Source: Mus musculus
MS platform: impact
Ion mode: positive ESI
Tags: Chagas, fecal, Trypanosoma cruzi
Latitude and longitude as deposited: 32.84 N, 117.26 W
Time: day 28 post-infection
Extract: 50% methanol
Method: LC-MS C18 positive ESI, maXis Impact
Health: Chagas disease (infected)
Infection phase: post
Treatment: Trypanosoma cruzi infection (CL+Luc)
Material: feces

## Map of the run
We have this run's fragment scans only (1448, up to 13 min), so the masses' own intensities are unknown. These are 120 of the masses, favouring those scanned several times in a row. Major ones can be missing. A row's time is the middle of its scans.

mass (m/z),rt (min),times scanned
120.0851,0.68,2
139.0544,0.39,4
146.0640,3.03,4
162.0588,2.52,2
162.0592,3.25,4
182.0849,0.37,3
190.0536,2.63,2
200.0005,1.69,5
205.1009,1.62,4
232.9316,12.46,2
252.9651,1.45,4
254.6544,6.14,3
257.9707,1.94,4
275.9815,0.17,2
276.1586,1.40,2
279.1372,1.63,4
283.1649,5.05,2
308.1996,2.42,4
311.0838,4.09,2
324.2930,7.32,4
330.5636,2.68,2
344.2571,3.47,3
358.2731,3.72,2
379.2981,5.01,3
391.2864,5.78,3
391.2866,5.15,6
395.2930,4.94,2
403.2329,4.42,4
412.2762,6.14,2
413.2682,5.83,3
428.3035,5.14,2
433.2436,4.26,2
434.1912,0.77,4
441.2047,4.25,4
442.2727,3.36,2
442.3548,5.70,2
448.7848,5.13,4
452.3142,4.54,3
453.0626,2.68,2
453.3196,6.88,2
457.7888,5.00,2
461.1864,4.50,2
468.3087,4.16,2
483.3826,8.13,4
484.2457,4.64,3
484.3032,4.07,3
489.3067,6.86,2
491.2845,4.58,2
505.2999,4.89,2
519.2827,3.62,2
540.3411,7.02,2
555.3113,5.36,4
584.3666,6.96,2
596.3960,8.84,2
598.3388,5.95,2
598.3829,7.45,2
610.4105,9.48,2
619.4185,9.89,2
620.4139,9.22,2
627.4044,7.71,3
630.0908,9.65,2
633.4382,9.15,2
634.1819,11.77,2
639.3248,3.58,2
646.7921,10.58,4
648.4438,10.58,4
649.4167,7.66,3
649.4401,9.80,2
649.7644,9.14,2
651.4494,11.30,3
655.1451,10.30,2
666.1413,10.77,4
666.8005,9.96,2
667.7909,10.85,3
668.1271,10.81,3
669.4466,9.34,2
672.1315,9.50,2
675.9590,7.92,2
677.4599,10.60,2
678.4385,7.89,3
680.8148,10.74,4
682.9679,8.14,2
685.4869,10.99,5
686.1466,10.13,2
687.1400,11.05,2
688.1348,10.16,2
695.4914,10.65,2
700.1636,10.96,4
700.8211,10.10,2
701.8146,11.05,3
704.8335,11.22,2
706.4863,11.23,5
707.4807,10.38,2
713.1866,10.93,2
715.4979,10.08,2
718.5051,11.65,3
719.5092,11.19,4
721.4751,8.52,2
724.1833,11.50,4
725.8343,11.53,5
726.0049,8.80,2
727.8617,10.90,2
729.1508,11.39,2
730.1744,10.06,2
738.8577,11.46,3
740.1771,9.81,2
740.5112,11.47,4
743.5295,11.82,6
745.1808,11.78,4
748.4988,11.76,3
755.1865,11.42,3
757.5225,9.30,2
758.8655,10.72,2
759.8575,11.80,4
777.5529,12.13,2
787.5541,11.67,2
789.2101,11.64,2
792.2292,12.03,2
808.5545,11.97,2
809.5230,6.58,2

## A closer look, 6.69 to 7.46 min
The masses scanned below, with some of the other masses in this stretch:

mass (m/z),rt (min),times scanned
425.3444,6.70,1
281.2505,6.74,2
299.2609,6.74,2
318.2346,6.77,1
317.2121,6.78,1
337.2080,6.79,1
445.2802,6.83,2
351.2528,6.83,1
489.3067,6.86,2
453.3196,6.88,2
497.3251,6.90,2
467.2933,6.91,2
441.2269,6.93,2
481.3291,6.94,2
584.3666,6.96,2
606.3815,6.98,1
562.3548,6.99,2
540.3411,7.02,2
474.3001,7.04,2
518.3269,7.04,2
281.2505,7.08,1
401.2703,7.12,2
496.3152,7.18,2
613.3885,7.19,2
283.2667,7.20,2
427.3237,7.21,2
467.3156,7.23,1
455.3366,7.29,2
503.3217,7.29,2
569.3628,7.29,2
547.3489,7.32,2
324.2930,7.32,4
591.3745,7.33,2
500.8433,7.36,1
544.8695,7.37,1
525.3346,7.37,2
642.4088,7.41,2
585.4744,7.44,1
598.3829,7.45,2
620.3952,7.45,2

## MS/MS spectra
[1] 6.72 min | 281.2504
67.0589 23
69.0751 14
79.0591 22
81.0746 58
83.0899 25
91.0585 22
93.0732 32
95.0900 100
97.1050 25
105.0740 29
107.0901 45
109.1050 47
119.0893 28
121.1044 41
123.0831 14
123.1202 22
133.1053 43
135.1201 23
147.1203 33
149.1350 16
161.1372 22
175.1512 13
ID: No confident match or formula.

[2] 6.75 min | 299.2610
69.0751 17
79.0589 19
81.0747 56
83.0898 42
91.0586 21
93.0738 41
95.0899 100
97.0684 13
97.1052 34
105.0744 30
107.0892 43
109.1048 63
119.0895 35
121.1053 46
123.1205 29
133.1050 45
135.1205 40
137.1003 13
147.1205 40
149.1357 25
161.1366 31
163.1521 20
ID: Best ion formula, uncertain: C18H35O3+. This scan alone may not settle the call. Much of the strong signal is not assigned to this ion.

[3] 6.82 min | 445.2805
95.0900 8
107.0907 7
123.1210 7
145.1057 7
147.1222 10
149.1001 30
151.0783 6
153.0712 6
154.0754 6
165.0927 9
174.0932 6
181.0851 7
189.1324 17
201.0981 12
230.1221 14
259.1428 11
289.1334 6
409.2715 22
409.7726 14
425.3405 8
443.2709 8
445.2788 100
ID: Unassigned.

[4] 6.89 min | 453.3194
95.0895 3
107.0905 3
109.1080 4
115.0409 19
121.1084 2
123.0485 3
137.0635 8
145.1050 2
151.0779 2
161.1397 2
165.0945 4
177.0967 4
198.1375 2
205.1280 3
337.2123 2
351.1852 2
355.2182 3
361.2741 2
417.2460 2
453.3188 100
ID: Composition C24H46NaO6+; not identified further. This scan alone may not settle the call.

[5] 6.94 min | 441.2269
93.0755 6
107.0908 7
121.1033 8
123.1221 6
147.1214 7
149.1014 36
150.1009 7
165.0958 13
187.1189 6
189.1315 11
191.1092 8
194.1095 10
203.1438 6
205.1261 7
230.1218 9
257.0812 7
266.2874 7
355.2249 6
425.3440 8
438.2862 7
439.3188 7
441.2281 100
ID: Best ion formula, uncertain: C24H34NaO6+. This scan alone may not settle the call.

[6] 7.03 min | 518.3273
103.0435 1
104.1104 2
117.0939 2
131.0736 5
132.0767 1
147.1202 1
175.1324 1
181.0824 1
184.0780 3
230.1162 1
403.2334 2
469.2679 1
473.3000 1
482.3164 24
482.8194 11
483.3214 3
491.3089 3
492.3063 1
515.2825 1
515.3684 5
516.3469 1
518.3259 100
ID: Best ion formula, uncertain: C26H49NO7P+. This scan alone may not settle the call.

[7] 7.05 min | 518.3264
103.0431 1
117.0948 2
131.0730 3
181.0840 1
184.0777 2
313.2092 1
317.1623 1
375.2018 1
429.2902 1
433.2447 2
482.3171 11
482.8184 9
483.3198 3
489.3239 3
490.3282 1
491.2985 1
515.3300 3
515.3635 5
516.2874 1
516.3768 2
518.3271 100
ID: Best ion formula, uncertain: C26H49NO7P+. This scan alone may not settle the call.

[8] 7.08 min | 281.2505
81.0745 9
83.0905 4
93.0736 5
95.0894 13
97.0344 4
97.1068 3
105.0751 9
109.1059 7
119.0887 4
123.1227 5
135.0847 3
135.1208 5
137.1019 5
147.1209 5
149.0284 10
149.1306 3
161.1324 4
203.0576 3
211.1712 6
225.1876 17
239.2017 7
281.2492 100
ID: Best ion formula, uncertain: C18H33O2+.

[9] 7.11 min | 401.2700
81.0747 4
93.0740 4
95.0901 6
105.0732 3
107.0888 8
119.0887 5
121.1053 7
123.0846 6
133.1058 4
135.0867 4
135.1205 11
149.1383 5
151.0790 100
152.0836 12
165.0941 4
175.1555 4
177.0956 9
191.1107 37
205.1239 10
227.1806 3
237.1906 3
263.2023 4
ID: Best ion formula, uncertain: C25H37O4+. This scan alone may not settle the call. Much of the strong signal is not assigned to this ion.

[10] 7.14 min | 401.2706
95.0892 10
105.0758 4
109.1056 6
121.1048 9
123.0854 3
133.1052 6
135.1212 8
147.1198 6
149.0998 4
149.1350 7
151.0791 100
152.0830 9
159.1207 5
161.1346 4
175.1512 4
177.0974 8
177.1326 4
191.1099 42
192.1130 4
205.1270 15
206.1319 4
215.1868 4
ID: Best ion formula, uncertain: C25H37O4+. Much of the strong signal is not assigned to this ion.

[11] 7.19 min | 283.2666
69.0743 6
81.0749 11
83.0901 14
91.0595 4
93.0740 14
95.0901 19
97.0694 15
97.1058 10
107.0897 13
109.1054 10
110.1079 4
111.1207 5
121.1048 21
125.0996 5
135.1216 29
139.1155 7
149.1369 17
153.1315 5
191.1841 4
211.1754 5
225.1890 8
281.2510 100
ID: Best ion formula, uncertain: C18H35O2+. Much of the strong signal is not assigned to this ion.

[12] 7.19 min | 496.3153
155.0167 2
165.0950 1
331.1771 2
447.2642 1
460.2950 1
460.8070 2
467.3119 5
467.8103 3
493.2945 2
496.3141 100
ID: Best ion formula, uncertain: C24H48O8P+. What was isolated is the M+1 isotope of that ion.

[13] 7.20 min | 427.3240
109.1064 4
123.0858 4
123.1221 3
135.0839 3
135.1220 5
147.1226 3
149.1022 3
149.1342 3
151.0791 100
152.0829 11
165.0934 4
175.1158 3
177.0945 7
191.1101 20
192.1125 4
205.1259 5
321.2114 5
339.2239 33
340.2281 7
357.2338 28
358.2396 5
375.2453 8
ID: C28H43O3+; most likely C28H42O3 as [M+H]+. No structure assigned. Much of the strong signal is not assigned to this ion.

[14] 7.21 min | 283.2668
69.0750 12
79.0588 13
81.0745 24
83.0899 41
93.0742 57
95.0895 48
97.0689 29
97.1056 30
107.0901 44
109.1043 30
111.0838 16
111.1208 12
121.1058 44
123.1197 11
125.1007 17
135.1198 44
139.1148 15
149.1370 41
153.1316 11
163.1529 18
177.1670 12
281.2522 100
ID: Best ion formula, uncertain: C18H35O2+. Much of the strong signal is not assigned to this ion.

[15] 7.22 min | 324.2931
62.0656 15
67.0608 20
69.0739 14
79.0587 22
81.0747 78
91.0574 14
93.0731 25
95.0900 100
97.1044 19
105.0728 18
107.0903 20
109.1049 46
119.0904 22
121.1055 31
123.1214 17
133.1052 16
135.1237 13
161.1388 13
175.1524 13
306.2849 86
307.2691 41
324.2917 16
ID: Best ion formula, uncertain: C20H38NO2+. This scan alone may not settle the call. Much of the strong signal is not assigned to this ion.

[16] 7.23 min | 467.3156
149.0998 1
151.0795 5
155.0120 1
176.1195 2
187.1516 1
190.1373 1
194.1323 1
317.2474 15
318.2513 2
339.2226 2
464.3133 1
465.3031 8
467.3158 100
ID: Best ion formula, uncertain: C28H44NaO4+. This scan alone may not settle the call. (p = 0.79)

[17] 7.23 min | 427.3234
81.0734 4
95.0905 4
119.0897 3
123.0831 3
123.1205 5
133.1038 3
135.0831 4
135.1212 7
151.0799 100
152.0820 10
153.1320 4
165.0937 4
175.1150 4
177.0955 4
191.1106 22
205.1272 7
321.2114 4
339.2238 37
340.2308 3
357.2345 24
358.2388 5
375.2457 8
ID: C28H43O3+; most likely C28H42O3 as [M+H]+. No structure assigned. Much of the strong signal is not assigned to this ion.

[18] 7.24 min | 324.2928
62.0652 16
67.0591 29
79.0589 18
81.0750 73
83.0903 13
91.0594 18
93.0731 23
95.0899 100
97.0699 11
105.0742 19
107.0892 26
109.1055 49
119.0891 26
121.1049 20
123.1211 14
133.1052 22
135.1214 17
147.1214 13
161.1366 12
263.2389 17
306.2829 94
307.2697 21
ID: Best ion formula, uncertain: C20H38NO2+. This scan alone may not settle the call. Much of the strong signal is not assigned to this ion.

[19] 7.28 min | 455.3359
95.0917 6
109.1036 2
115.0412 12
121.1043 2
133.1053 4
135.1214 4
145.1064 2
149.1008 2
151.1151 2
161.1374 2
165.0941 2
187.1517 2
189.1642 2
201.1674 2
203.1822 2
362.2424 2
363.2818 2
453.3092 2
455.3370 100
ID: Best ion formula, uncertain: C24H48NaO6+. This scan alone may not settle the call.

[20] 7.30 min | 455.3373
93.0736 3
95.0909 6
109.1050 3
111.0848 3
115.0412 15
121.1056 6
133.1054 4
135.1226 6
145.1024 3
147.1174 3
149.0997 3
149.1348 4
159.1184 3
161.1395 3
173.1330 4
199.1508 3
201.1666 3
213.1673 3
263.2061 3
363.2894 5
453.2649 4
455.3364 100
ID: C24H48NaO6+; most likely C24H48O6 as [M+Na]+. No structure assigned. This scan alone may not settle the call. (p = 0.92).
Peak assignments: 115.0412 C5H7O3+; 145.1024 C11H13+; 147.1174 C11H15+; 149.1348 C11H17+; 159.1184 C12H15+; 173.1330 C13H17+; 199.1508 C15H19+; 201.1666 C15H21+; 455.3364 C24H48NaO6+ (precursor)

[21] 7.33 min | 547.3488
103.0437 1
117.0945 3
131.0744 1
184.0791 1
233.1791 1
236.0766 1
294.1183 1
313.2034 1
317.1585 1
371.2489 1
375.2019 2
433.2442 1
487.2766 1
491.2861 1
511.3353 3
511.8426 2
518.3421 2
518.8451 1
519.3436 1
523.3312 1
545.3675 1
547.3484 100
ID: Losses from the precursor: C4H8 to 491.2861.

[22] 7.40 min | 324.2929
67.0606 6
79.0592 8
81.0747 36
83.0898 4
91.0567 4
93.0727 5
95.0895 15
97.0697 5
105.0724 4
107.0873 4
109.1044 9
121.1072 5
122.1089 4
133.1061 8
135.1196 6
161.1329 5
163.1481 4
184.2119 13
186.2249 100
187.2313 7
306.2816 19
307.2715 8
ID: Composition C20H38NO2+; not identified further. Much of the strong signal is not assigned to this ion.

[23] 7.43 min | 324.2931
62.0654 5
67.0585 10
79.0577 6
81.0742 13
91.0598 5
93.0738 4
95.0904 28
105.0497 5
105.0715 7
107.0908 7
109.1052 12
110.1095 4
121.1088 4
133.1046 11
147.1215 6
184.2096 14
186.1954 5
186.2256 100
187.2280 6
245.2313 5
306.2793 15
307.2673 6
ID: Composition C20H38NO2+; not identified further. Much of the strong signal is not assigned to this ion.

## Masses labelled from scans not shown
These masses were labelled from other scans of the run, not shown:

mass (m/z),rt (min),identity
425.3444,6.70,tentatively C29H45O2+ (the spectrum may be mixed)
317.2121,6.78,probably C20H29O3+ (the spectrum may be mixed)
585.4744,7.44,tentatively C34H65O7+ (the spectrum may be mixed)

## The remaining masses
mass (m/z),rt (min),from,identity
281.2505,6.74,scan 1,unknown
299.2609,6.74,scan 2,tentatively C18H35O3+ (the spectrum may be mixed)
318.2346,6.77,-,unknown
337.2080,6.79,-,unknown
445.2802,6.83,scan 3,unknown
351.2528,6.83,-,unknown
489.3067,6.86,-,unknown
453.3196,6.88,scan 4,probably C24H46NaO6+
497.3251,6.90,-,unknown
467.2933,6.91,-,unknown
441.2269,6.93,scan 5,tentatively C24H34NaO6+
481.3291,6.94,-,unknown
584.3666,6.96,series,"probably a PEG-type polymer or detergent, one of a series with steps of C2H4O"
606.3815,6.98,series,"probably a PEG-type polymer or detergent, one of a series with steps of C2H4O"
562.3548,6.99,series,"probably a PEG-type polymer or detergent, one of a series with steps of C2H4O"
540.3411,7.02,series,"probably a PEG-type polymer or detergent, one of a series with steps of C2H4O"
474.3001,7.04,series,"probably a PEG-type polymer or detergent, one of a series with steps of C2H4O"
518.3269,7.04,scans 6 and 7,"tentatively C26H49NO7P+, in a PEG-type series, so probably a contaminant"
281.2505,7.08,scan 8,tentatively C18H33O2+
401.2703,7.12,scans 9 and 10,tentatively C25H37O4+ (the spectrum may be mixed)
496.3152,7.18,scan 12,"perhaps an isotope peak of C24H48O8P+, in a PEG-type series, so probably a contaminant"
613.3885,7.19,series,"probably a PEG-type polymer or detergent, one of a series with steps of C2H4O"
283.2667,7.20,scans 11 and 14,tentatively C18H35O2+ (the spectrum may be mixed)
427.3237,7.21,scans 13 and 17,probably C28H42O3 [M+H]+ (the spectrum may be mixed)
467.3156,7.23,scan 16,tentatively C28H44NaO4+
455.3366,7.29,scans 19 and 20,probably C24H48O6 [M+Na]+
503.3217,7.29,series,"probably a PEG-type polymer or detergent, one of a series with steps of C2H4O"
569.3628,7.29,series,"probably a PEG-type polymer or detergent, one of a series with steps of C2H4O"
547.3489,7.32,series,"probably a PEG-type polymer or detergent, one of a series with steps of C2H4O"
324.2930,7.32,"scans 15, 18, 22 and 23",tentatively C20H38NO2+ (the spectrum may be mixed)
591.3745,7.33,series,"probably a PEG-type polymer or detergent, one of a series with steps of C2H4O"
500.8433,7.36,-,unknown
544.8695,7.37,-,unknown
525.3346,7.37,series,"probably a PEG-type polymer or detergent, one of a series with steps of C2H4O"
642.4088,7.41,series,"probably a PEG-type polymer or detergent, one of a series with steps of C2H4O"
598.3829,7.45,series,"probably a PEG-type polymer or detergent, one of a series with steps of C2H4O"
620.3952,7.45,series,"probably a PEG-type polymer or detergent, one of a series with steps of C2H4O"